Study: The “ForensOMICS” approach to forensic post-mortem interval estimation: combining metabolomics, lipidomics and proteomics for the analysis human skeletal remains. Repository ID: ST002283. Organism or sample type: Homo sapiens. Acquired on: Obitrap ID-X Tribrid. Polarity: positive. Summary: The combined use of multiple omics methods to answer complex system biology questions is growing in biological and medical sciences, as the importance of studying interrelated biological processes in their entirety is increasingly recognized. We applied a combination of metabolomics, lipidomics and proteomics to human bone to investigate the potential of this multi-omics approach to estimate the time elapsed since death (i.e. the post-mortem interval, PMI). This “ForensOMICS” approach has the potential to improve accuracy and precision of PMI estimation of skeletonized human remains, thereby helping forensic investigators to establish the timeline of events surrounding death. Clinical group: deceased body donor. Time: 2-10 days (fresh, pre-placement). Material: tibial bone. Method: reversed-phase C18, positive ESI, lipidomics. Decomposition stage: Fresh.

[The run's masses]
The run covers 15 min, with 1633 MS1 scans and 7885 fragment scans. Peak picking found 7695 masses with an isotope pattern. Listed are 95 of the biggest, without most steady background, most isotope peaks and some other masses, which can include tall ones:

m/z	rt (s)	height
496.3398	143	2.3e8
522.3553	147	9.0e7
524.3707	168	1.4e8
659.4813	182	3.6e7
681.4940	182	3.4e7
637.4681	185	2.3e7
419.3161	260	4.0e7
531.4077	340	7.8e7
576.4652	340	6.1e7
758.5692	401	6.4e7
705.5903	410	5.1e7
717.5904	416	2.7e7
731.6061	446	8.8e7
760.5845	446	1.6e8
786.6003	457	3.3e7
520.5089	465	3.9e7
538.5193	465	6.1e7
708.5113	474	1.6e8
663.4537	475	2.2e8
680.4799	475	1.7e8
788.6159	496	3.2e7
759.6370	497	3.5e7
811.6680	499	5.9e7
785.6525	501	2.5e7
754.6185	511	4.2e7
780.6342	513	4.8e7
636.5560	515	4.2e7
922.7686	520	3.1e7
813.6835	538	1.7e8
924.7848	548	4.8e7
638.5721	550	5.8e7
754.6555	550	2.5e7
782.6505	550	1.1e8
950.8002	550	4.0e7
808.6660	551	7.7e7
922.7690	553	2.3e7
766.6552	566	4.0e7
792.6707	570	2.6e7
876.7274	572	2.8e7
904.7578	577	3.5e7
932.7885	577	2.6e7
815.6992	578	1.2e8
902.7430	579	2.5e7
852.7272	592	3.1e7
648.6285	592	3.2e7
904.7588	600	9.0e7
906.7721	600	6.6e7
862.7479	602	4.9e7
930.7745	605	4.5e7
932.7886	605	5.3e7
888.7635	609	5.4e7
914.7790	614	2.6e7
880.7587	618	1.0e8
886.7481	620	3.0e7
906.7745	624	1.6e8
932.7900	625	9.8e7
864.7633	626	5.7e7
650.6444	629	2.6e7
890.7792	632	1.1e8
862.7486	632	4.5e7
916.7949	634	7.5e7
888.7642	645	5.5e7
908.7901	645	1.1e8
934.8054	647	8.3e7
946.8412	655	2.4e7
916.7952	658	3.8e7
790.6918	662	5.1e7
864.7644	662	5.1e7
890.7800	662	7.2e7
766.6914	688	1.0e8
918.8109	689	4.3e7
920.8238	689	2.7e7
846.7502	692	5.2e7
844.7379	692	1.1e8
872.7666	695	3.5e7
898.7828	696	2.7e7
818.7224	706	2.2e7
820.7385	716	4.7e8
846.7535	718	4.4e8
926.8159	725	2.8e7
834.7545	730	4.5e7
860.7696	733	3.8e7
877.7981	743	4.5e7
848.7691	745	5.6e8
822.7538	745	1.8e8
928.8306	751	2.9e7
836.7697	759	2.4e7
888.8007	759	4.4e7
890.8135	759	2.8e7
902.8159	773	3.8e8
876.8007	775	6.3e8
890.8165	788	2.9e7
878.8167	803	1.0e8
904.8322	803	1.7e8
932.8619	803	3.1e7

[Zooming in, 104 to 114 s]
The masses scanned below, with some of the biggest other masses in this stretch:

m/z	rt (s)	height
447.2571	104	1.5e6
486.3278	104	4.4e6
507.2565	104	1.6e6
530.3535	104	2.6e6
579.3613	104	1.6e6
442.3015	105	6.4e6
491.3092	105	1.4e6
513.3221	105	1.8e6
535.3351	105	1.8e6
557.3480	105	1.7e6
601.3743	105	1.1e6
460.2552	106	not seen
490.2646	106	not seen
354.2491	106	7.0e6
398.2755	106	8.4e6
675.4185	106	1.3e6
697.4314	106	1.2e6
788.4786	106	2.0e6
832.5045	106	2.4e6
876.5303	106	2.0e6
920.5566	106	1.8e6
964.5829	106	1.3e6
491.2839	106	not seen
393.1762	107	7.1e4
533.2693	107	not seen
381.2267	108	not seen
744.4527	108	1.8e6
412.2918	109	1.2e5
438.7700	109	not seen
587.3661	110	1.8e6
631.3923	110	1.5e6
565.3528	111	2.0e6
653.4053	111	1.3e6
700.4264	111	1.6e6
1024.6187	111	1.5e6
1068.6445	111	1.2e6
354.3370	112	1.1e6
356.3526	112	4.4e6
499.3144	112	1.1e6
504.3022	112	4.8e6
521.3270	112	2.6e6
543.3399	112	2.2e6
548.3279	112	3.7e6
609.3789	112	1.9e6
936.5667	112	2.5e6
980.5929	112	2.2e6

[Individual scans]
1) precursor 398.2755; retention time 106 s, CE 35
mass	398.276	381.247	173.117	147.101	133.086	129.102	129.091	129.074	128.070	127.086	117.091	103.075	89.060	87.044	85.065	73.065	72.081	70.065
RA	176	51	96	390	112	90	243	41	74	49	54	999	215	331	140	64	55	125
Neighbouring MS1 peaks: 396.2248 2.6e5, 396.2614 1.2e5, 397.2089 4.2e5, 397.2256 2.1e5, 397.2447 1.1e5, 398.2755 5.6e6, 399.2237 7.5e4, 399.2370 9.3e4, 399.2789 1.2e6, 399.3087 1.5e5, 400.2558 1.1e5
[M+NH4]+ of C18H36O8; best candidate, uncertain: C=CCOCCOCCOCCOCCOCCOCCOCCOC. Likely class: Organooxygen compounds.
Structure candidates for C18H36O8 [M+NH4]+, most likely first: C=CCOCCOCCOCCOCCOCCOCCOCCOC (0.67); something else (0.33)
Fragment ions: m/z 73.065 C4H9O+; m/z 85.065 C5H9O+; m/z 87.044 C4H7O2+; m/z 89.060 C4H9O2+; m/z 103.075 C5H11O2+; m/z 117.091 C6H13O2+; m/z 129.091 C7H13O2+; m/z 133.086 C6H13O3+; m/z 147.101 C7H15O3+; m/z 173.117 C9H17O3+; m/z 381.247 C18H37O8+ (loss of NH3); m/z 398.276 C18H40NO8+ (precursor)

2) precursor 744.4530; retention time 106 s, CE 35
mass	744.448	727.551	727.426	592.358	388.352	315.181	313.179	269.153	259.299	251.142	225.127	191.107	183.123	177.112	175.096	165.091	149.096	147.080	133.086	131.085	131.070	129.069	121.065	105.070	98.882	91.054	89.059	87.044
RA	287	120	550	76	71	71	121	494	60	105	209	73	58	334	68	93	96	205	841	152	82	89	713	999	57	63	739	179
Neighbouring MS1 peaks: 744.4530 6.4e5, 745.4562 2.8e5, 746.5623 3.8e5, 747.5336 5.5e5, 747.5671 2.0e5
Likely formula C38H62O13 ([M+NH4]+, ion C38H66NO13+).
Fragment ions: m/z 87.044 C4H7O2+; m/z 89.059 C4H9O2+; m/z 91.054 C7H7+; m/z 105.070 C8H9+; m/z 121.065 C8H9O+; m/z 129.069 C10H9+; m/z 131.070 C6H11O3+; m/z 131.085 C10H11+; m/z 133.086 C6H13O3+; m/z 147.080 C10H11O+; m/z 149.096 C10H13O+; m/z 165.091 C10H13O2+; m/z 175.096 C8H15O4+; m/z 177.112 C8H17O4+; m/z 225.127 C16H17O+; m/z 251.142 C18H19O+; m/z 269.153 C18H21O2+; m/z 313.179 C20H25O3+; m/z 727.426 C38H63O13+ (loss of NH3); m/z 744.448 C38H66NO13+ (precursor)

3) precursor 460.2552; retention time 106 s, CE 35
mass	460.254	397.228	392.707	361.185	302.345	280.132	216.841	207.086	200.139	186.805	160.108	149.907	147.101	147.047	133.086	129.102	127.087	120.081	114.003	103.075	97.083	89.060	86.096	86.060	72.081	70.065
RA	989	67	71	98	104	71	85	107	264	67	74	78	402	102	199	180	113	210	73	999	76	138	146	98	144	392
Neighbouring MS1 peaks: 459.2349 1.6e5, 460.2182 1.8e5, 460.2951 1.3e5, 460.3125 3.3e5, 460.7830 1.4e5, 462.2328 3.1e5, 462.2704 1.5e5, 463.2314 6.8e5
Low-mass fragments fit 160.108 C6H14N3O2+, 147.101 C7H15O3+, 133.086 C6H13O3+, 129.102 C6H13N2O+, 127.087 C6H11N2O+, 120.081 C8H10N+, 103.075 C5H11O2+, 89.060 C4H9O2+, 86.096 C5H12N+, 86.060 C4H8NO+, 72.081 C4H10N+, 70.065 C4H8N+. Commonly read as 133.086 (polyethylene glycol unit), 120.081 (phenylalanine immonium), 70.065 (proline immonium), though other structures fit. Candidate ion formulas, none certain: C23H34N5O5+ 0.16.

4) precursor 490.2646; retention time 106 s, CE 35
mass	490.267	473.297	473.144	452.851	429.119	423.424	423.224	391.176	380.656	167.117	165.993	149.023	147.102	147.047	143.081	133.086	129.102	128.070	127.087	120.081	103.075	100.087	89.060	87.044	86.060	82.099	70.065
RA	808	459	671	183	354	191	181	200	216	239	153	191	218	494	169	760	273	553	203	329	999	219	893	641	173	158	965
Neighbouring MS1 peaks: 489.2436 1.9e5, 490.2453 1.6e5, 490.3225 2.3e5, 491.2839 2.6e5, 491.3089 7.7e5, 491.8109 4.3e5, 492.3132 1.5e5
Ion formula probably C24H36N5O6+. This scan alone may not settle the call.
Fragment ions: m/z 70.065 C4H8N+; m/z 86.060 C4H8NO+; m/z 87.044 C4H7O2+; m/z 100.087 C4H10N3+; m/z 103.075 C5H11O2+; m/z 120.081 C8H10N+; m/z 127.087 C6H11N2O+; m/z 128.070 C6H10NO2+; m/z 129.102 C6H13N2O+; m/z 143.081 C6H11N2O2+; m/z 147.102 C7H15O3+; m/z 149.023 C8H5O3+; m/z 167.117 C9H15N2O+; m/z 391.176 C22H23N4O3+; m/z 423.224 C20H31N4O6+ (loss of C4H5N); m/z 490.267 C24H36N5O6+ (precursor)

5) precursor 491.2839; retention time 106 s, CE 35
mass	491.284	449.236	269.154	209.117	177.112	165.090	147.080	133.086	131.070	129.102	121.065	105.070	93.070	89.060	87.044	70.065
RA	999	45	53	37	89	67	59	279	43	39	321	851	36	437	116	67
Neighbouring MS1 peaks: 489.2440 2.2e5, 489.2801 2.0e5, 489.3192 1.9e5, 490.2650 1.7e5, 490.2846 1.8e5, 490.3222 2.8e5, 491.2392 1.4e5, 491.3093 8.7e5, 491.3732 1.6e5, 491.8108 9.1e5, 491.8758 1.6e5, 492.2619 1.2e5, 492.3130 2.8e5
[M+Na]+ of C22H44O10; best candidate, uncertain: C=CCOCCOCCOCCOCCOCCOCCOCCOCCOCCOC. Likely class: Organooxygen compounds. Another ion of the same compound would help confirm this.
Fragment ions: m/z 87.044 C4H7O2+; m/z 89.060 C4H9O2+; m/z 93.070 C7H9+; m/z 105.070 C8H9+; m/z 121.065 C8H9O+; m/z 131.070 C6H11O3+; m/z 133.086 C6H13O3+; m/z 147.080 C10H11O+; m/z 165.090 C10H13O2+; m/z 177.112 C8H17O4+; m/z 209.117 C12H17O3+; m/z 269.154 C18H21O2+; m/z 449.236 C19H38NaO10+ (loss of C3H6); m/z 491.284 C22H44NaO10+ (precursor)

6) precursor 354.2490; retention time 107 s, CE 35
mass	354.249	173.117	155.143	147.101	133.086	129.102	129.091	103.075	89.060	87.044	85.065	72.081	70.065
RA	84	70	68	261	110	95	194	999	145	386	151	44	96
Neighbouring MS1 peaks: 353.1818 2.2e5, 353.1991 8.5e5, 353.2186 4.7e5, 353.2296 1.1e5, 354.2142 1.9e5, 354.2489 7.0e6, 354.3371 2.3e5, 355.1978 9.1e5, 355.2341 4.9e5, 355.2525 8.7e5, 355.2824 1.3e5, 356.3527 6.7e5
Likely formula C16H32O7 ([M+NH4]+, ion C16H36NO7+). Likely class: Organooxygen compounds. This scan alone may not settle the call.
Fragment ions: m/z 85.065 C5H9O+; m/z 87.044 C4H7O2+; m/z 89.060 C4H9O2+; m/z 103.075 C5H11O2+; m/z 129.091 C7H13O2+; m/z 133.086 C6H13O3+; m/z 147.101 C7H15O3+; m/z 155.143 C10H19O+; m/z 173.117 C9H17O3+; m/z 354.249 C16H36NO7+ (precursor)

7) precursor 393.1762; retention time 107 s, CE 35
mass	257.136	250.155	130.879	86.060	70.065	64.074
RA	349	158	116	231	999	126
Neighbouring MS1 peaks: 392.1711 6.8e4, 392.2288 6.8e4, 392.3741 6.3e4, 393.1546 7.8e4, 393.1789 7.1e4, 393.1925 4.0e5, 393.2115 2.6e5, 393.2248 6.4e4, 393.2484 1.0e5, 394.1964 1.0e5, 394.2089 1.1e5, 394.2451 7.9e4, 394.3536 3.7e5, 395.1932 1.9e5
Ion formula probably C18H25N4O6+. This scan alone may not settle the call. The spectrum may be mixed.
Fragment ions: m/z 70.065 C4H8N+; m/z 86.060 C4H8NO+; m/z 250.155 C13H20N3O2+; m/z 257.136 C11H19N3O4+•

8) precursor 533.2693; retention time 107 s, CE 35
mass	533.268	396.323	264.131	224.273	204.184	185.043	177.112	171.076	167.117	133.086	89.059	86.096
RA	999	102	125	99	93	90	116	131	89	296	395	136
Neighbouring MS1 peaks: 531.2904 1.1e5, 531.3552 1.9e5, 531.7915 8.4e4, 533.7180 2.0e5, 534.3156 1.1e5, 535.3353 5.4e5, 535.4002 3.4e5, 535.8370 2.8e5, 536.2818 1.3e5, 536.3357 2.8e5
Low-mass fragments fit 171.076 C7H11N2O3+, 133.086 C6H13O3+, 89.059 C4H9O2+, 86.096 C5H12N+. Commonly read as 133.086 (polyethylene glycol unit), 89.059 (polyethylene glycol unit), 86.096 (leucine or isoleucine immonium), though other structures fit.

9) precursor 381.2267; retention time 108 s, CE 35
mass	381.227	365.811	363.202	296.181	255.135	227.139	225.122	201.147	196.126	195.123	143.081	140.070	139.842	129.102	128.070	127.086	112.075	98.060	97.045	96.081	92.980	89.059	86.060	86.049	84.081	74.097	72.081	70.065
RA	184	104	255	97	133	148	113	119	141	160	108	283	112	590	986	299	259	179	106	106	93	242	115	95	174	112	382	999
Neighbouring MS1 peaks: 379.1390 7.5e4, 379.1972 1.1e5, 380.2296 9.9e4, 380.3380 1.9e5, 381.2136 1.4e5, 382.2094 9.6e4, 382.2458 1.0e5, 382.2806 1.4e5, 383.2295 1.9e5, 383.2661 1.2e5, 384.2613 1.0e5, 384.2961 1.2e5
Low-mass fragments fit 143.081 C6H11N2O2+, 140.070 C7H10NO2+, 129.102 C6H13N2O+, 128.070 C6H10NO2+, 127.086 C6H11N2O+, 112.075 C6H10NO+, 98.060 C5H8NO+, 96.081 C6H10N+, 89.059 C4H9O2+, 86.060 C4H8NO+, 84.081 C5H10N+, 74.097 C4H12N+, 72.081 C4H10N+, 70.065 C4H8N+. Commonly read as 89.059 (polyethylene glycol unit), 84.081 (lysine or pipecolate immonium), 70.065 (proline immonium), though other structures fit.

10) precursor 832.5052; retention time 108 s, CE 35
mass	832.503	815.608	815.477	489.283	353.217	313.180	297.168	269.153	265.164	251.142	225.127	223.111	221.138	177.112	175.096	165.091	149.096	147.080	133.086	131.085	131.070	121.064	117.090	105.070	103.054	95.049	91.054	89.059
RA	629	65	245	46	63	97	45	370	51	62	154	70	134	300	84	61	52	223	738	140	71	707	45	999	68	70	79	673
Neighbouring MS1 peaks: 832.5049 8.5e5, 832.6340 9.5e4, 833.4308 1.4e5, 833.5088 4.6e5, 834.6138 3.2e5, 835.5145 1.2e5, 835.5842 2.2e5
Likely formula C42H70O15 ([M+NH4]+, ion C42H74NO15+).
Fragment ions: m/z 89.059 C4H9O2+; m/z 91.054 C7H7+; m/z 95.049 C6H7O+; m/z 103.054 C8H7+; m/z 105.070 C8H9+; m/z 117.090 C6H13O2+; m/z 121.064 C8H9O+; m/z 131.070 C6H11O3+; m/z 131.085 C10H11+; m/z 133.086 C6H13O3+; m/z 147.080 C10H11O+; m/z 149.096 C10H13O+; m/z 165.091 C10H13O2+; m/z 175.096 C8H15O4+; m/z 177.112 C8H17O4+; m/z 221.138 C10H21O5+; m/z 223.111 C16H15O+; m/z 225.127 C16H17O+; m/z 251.142 C18H19O+; m/z 265.164 C12H25O6+; m/z 269.153 C18H21O2+; m/z 297.168 C16H25O5+; m/z 313.180 C20H25O3+; m/z 353.217 C16H33O8+; m/z 815.477 C42H71O15+ (loss of NH3); m/z 832.503 C42H74NO15+ (precursor)

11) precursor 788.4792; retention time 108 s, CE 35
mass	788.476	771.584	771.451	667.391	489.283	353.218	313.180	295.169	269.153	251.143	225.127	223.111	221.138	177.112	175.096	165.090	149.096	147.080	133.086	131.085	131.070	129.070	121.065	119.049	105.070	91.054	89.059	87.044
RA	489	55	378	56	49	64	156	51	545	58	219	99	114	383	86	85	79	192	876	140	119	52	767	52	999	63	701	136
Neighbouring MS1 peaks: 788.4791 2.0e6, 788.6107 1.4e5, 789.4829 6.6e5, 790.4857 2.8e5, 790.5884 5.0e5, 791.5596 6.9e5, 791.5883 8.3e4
Likely formula C40H66O14 ([M+NH4]+, ion C40H70NO14+).
Fragment ions: m/z 87.044 C4H7O2+; m/z 89.059 C4H9O2+; m/z 91.054 C7H7+; m/z 105.070 C8H9+; m/z 119.049 C8H7O+; m/z 121.065 C8H9O+; m/z 129.070 C10H9+; m/z 131.070 C6H11O3+; m/z 131.085 C10H11+; m/z 133.086 C6H13O3+; m/z 147.080 C10H11O+; m/z 149.096 C10H13O+; m/z 165.090 C10H13O2+; m/z 175.096 C8H15O4+; m/z 177.112 C8H17O4+; m/z 221.138 C10H21O5+; m/z 223.111 C16H15O+; m/z 225.127 C16H17O+; m/z 251.143 C18H19O+; m/z 269.153 C18H21O2+; m/z 295.169 C20H23O2+; m/z 313.180 C20H25O3+; m/z 353.218 C16H33O8+; m/z 771.451 C40H67O14+ (loss of NH3); m/z 788.476 C40H70NO14+ (precursor)

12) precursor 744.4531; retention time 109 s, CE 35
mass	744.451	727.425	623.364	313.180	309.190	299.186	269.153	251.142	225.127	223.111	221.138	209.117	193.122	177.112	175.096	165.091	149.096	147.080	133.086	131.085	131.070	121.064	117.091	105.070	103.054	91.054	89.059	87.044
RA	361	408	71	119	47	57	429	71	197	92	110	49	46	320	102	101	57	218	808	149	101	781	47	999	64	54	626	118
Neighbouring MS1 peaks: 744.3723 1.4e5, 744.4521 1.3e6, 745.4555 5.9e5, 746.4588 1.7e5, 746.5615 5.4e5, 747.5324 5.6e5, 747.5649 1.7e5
Likely formula C38H62O13 ([M+NH4]+, ion C38H66NO13+).
Fragment ions: m/z 87.044 C4H7O2+; m/z 89.059 C4H9O2+; m/z 91.054 C7H7+; m/z 103.054 C8H7+; m/z 105.070 C8H9+; m/z 117.091 C6H13O2+; m/z 121.064 C8H9O+; m/z 131.070 C6H11O3+; m/z 131.085 C10H11+; m/z 133.086 C6H13O3+; m/z 147.080 C10H11O+; m/z 149.096 C10H13O+; m/z 165.091 C10H13O2+; m/z 175.096 C8H15O4+; m/z 177.112 C8H17O4+; m/z 193.122 C12H17O2+; m/z 209.117 C12H17O3+; m/z 221.138 C10H21O5+; m/z 223.111 C16H15O+; m/z 225.127 C16H17O+; m/z 251.142 C18H19O+; m/z 269.153 C18H21O2+; m/z 309.190 C14H29O7+; m/z 313.180 C20H25O3+; m/z 623.364 C30H55O13+; m/z 727.425 C38H63O13+ (loss of NH3); m/z 744.451 C38H66NO13+ (precursor)

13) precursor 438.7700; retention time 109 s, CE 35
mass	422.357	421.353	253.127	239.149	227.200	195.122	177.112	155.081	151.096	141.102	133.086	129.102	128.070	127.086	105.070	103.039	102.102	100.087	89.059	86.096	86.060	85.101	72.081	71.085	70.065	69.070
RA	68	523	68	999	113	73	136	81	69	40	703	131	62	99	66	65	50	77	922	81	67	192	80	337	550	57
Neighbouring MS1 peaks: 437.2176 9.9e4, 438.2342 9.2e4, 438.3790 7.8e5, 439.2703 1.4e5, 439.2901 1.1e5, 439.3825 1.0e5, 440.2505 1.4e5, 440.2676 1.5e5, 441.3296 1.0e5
Low-mass fragments fit 155.081 C7H11N2O2+, 151.096 C6H15O4+, 133.086 C6H13O3+, 129.102 C6H13N2O+, 128.070 C6H10NO2+, 127.086 C6H11N2O+, 105.070 C8H9+, 103.039 C4H7O3+, 102.102 C4H12N3+, 100.087 C4H10N3+, 89.059 C4H9O2+, 86.096 C5H12N+, 86.060 C4H8NO+, 85.101 C6H13+, 72.081 C4H10N+, 71.085 C5H11+, 70.065 C4H8N+, 69.070 C5H9+. Commonly read as 133.086 (polyethylene glycol unit), 89.059 (polyethylene glycol unit), 70.065 (proline immonium), though other structures fit.

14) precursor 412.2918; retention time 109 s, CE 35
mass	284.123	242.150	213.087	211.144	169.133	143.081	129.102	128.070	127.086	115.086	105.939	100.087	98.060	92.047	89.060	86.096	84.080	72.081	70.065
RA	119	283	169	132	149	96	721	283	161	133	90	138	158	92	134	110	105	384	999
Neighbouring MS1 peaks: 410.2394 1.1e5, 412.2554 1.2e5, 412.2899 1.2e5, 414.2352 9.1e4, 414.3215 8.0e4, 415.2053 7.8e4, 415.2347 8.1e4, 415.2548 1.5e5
Candidate ion formulas, none certain: C20H38N5O4+ 0.60. If right, neutral C20H37N5O4, [M+H]+. If C20H38N5O4+: assigned product ions: 242.150 C11H20N3O3+, 213.087 C9H13N2O4+, 211.144 C11H19N2O2+, 169.133 C9H17N2O+, 143.081 C6H11N2O2+, 129.102 C6H13N2O+, 128.070 C6H10NO2+, 127.086 C6H11N2O+, 115.086 C5H11N2O+, 100.087 C4H10N3+, 98.060 C5H8NO+, 86.096 C5H12N+, 84.080 C5H10N+, 72.081 C4H10N+, 70.065 C4H8N+. The spectrum may be mixed.

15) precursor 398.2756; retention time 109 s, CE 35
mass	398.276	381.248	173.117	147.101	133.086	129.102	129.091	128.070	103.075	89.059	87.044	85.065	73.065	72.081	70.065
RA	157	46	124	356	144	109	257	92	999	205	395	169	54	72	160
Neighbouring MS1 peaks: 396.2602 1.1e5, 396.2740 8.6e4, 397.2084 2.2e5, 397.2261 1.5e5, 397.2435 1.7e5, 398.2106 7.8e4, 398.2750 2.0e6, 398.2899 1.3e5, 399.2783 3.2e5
[M+NH4]+ of C18H36O8; best candidate, uncertain: C=CCOCCOCCOCCOCCOCCOCCOCCOC. Likely class: Organooxygen compounds.
Structure candidates for C18H36O8 [M+NH4]+, most likely first: C=CCOCCOCCOCCOCCOCCOCCOCCOC (0.67); something else (0.33)
Fragment ions: m/z 73.065 C4H9O+; m/z 85.065 C5H9O+; m/z 87.044 C4H7O2+; m/z 89.059 C4H9O2+; m/z 103.075 C5H11O2+; m/z 129.091 C7H13O2+; m/z 133.086 C6H13O3+; m/z 147.101 C7H15O3+; m/z 173.117 C9H17O3+; m/z 381.248 C18H37O8+ (loss of NH3); m/z 398.276 C18H40NO8+ (precursor)

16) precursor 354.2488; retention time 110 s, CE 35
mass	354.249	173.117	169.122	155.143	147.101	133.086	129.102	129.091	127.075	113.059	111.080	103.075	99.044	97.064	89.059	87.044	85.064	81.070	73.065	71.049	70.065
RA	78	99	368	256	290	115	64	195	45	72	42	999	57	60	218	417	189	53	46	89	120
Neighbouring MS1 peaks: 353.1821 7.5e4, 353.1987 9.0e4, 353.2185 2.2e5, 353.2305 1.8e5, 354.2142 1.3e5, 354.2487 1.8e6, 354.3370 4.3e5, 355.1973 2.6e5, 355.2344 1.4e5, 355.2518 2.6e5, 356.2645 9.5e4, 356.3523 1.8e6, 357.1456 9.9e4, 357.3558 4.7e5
Likely formula C16H32O7 ([M+NH4]+, ion C16H36NO7+). Likely class: Organooxygen compounds. This scan alone may not settle the call.
Fragment ions: m/z 71.049 C4H7O+; m/z 73.065 C4H9O+; m/z 81.070 C6H9+; m/z 85.064 C5H9O+; m/z 87.044 C4H7O2+; m/z 89.059 C4H9O2+; m/z 97.064 C6H9O+; m/z 99.044 C5H7O2+; m/z 103.075 C5H11O2+; m/z 111.080 C7H11O+; m/z 113.059 C6H9O2+; m/z 127.075 C7H11O2+; m/z 129.091 C7H13O2+; m/z 133.086 C6H13O3+; m/z 147.101 C7H15O3+; m/z 155.143 C10H19O+; m/z 169.122 C10H17O2+; m/z 173.117 C9H17O3+; m/z 354.249 C16H36NO7+ (precursor)

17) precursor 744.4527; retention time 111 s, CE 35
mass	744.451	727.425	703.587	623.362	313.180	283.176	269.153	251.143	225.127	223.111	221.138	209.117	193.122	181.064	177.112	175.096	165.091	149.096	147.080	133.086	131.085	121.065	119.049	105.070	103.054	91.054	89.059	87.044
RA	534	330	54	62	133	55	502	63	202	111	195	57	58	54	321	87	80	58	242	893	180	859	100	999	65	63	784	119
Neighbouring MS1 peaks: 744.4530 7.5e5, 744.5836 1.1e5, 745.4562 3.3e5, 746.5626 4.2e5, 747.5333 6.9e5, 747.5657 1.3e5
Likely formula C38H62O13 ([M+NH4]+, ion C38H66NO13+).
Fragment ions: m/z 87.044 C4H7O2+; m/z 89.059 C4H9O2+; m/z 91.054 C7H7+; m/z 103.054 C8H7+; m/z 105.070 C8H9+; m/z 119.049 C8H7O+; m/z 121.065 C8H9O+; m/z 131.085 C10H11+; m/z 133.086 C6H13O3+; m/z 147.080 C10H11O+; m/z 149.096 C10H13O+; m/z 165.091 C10H13O2+; m/z 175.096 C8H15O4+; m/z 177.112 C8H17O4+; m/z 181.064 C13H9O+; m/z 193.122 C12H17O2+; m/z 209.117 C12H17O3+; m/z 221.138 C10H21O5+; m/z 223.111 C16H15O+; m/z 225.127 C16H17O+; m/z 251.143 C18H19O+; m/z 269.153 C18H21O2+; m/z 313.180 C20H25O3+; m/z 623.362 C30H55O13+; m/z 727.425 C38H63O13+ (loss of NH3); m/z 744.451 C38H66NO13+ (precursor)

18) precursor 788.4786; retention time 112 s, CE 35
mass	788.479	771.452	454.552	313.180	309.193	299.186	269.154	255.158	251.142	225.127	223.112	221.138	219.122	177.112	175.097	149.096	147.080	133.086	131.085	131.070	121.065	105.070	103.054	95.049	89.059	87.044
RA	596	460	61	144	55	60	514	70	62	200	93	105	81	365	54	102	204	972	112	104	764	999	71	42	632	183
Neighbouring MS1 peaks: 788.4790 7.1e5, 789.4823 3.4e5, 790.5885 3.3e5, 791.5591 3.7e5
Likely formula C40H66O14 ([M+NH4]+, ion C40H70NO14+).
Fragment ions: m/z 87.044 C4H7O2+; m/z 89.059 C4H9O2+; m/z 95.049 C6H7O+; m/z 103.054 C8H7+; m/z 105.070 C8H9+; m/z 121.065 C8H9O+; m/z 131.070 C6H11O3+; m/z 131.085 C10H11+; m/z 133.086 C6H13O3+; m/z 147.080 C10H11O+; m/z 149.096 C10H13O+; m/z 175.097 C8H15O4+; m/z 177.112 C8H17O4+; m/z 219.122 C10H19O5+; m/z 221.138 C10H21O5+; m/z 223.112 C16H15O+; m/z 225.127 C16H17O+; m/z 251.142 C18H19O+; m/z 255.158 C14H23O4+; m/z 269.154 C18H21O2+; m/z 313.180 C20H25O3+; m/z 771.452 C40H67O14+ (loss of NH3); m/z 788.479 C40H70NO14+ (precursor)

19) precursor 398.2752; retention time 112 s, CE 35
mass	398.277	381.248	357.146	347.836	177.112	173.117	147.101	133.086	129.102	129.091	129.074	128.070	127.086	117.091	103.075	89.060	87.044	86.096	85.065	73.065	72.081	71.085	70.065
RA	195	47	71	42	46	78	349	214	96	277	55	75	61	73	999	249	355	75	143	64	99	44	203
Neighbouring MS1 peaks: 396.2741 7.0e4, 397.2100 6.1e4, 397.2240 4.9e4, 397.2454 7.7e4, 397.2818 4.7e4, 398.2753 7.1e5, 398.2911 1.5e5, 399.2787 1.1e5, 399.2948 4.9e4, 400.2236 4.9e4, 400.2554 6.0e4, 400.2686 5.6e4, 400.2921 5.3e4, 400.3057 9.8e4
Composition C18H40NO8+; not identified further. Likely class: Organooxygen compounds.
Fragment ions: m/z 71.085 C5H11+; m/z 73.065 C4H9O+; m/z 85.065 C5H9O+; m/z 87.044 C4H7O2+; m/z 89.060 C4H9O2+; m/z 103.075 C5H11O2+; m/z 117.091 C6H13O2+; m/z 129.091 C7H13O2+; m/z 133.086 C6H13O3+; m/z 147.101 C7H15O3+; m/z 173.117 C9H17O3+; m/z 177.112 C8H17O4+; m/z 381.248 C18H37O8+ (loss of NH3); m/z 398.277 C18H40NO8+ (precursor)

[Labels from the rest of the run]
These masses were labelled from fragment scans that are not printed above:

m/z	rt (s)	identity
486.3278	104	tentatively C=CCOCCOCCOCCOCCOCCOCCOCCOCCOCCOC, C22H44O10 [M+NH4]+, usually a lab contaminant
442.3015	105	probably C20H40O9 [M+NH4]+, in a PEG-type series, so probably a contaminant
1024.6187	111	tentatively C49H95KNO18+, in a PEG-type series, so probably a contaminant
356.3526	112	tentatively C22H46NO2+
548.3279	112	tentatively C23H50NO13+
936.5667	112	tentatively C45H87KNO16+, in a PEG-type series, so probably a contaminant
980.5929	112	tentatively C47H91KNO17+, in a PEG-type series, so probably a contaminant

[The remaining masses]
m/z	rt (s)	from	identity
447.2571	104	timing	probably [M+Na]+ of the molecule that gives 442.3015 (C20H40O9), in a PEG-type series, so probably a contaminant
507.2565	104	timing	probably [M+K]+ of the molecule that gives 486.3278 (tentatively C=CCOCCOCCOCCOCCOCCOCCOCCOCCOCCOC), usually a lab contaminant
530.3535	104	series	likely an ethoxylated polymer, in a series 44.026 Da apart in neutral mass
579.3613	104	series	likely an ethoxylated polymer, in a series 44.026 Da apart in neutral mass
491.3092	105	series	likely an ethoxylated polymer, in a series 44.026 Da apart in neutral mass
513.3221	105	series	likely an ethoxylated polymer, in a series 44.026 Da apart in neutral mass
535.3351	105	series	likely an ethoxylated polymer, in a series 44.026 Da apart in neutral mass
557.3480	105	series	likely an ethoxylated polymer, in a series 44.026 Da apart in neutral mass
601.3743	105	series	likely an ethoxylated polymer, in a series 44.026 Da apart in neutral mass
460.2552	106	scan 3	unlabelled
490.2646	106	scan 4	tentatively C24H36N5O6+ (not in the survey scan, so doubtful)
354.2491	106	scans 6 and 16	probably C16H32O7 [M+NH4]+, in a PEG-type series, so probably a contaminant
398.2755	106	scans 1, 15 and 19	tentatively C=CCOCCOCCOCCOCCOCCOCCOCCOC, C18H36O8 [M+NH4]+, usually a lab contaminant
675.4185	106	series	likely an ethoxylated polymer, in a series 44.026 Da apart in neutral mass
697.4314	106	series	likely an ethoxylated polymer, in a series 44.026 Da apart in neutral mass
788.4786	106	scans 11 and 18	probably C40H66O14 [M+NH4]+, in a PEG-type series, so probably a contaminant
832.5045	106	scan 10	probably C42H70O15 [M+NH4]+, in a PEG-type series, so probably a contaminant
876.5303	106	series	likely an ethoxylated polymer, in a series 44.026 Da apart in neutral mass
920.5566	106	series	likely an ethoxylated polymer, in a series 44.026 Da apart in neutral mass
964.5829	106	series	likely an ethoxylated polymer, in a series 44.026 Da apart in neutral mass
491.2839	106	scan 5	tentatively C=CCOCCOCCOCCOCCOCCOCCOCCOCCOCCOC, C22H44O10 [M+Na]+, usually a lab contaminant (not in the survey scan, so doubtful)
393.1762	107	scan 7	tentatively C18H25N4O6+ (the spectrum may be mixed)
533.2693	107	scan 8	unlabelled
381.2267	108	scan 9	unlabelled
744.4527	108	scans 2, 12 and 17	probably C38H62O13 [M+NH4]+, in a PEG-type series, so probably a contaminant
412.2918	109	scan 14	unlabelled
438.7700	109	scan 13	unlabelled
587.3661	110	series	likely an ethoxylated polymer, in a series 44.026 Da apart in neutral mass
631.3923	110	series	likely an ethoxylated polymer, in a series 44.026 Da apart in neutral mass
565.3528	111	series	likely an ethoxylated polymer, in a series 44.026 Da apart in neutral mass
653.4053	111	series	likely an ethoxylated polymer, in a series 44.026 Da apart in neutral mass
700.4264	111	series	likely an ethoxylated polymer, in a series 44.026 Da apart in neutral mass
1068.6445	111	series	likely an ethoxylated polymer, in a series 44.026 Da apart in neutral mass
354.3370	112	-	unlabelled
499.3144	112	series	likely an ethoxylated polymer, in a series 44.026 Da apart in neutral mass
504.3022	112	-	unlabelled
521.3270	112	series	likely an ethoxylated polymer, in a series 44.026 Da apart in neutral mass
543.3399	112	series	likely an ethoxylated polymer, in a series 44.026 Da apart in neutral mass
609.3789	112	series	likely an ethoxylated polymer, in a series 44.026 Da apart in neutral mass

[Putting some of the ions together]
- At 104 s, 2 masses probably come from one molecule, tentatively C=CCOCCOCCOCCOCCOCCOCCOCCOCCOCCOC (C22H44O10), usually a lab contaminant: 486.3278 [M+NH4]+ and 507.2565 [M+K]+.
- At 105 s, 2 masses probably come from one molecule, C20H40O9, in a PEG-type series, so probably a contaminant: 442.3015 [M+NH4]+ and 447.2571 [M+Na]+.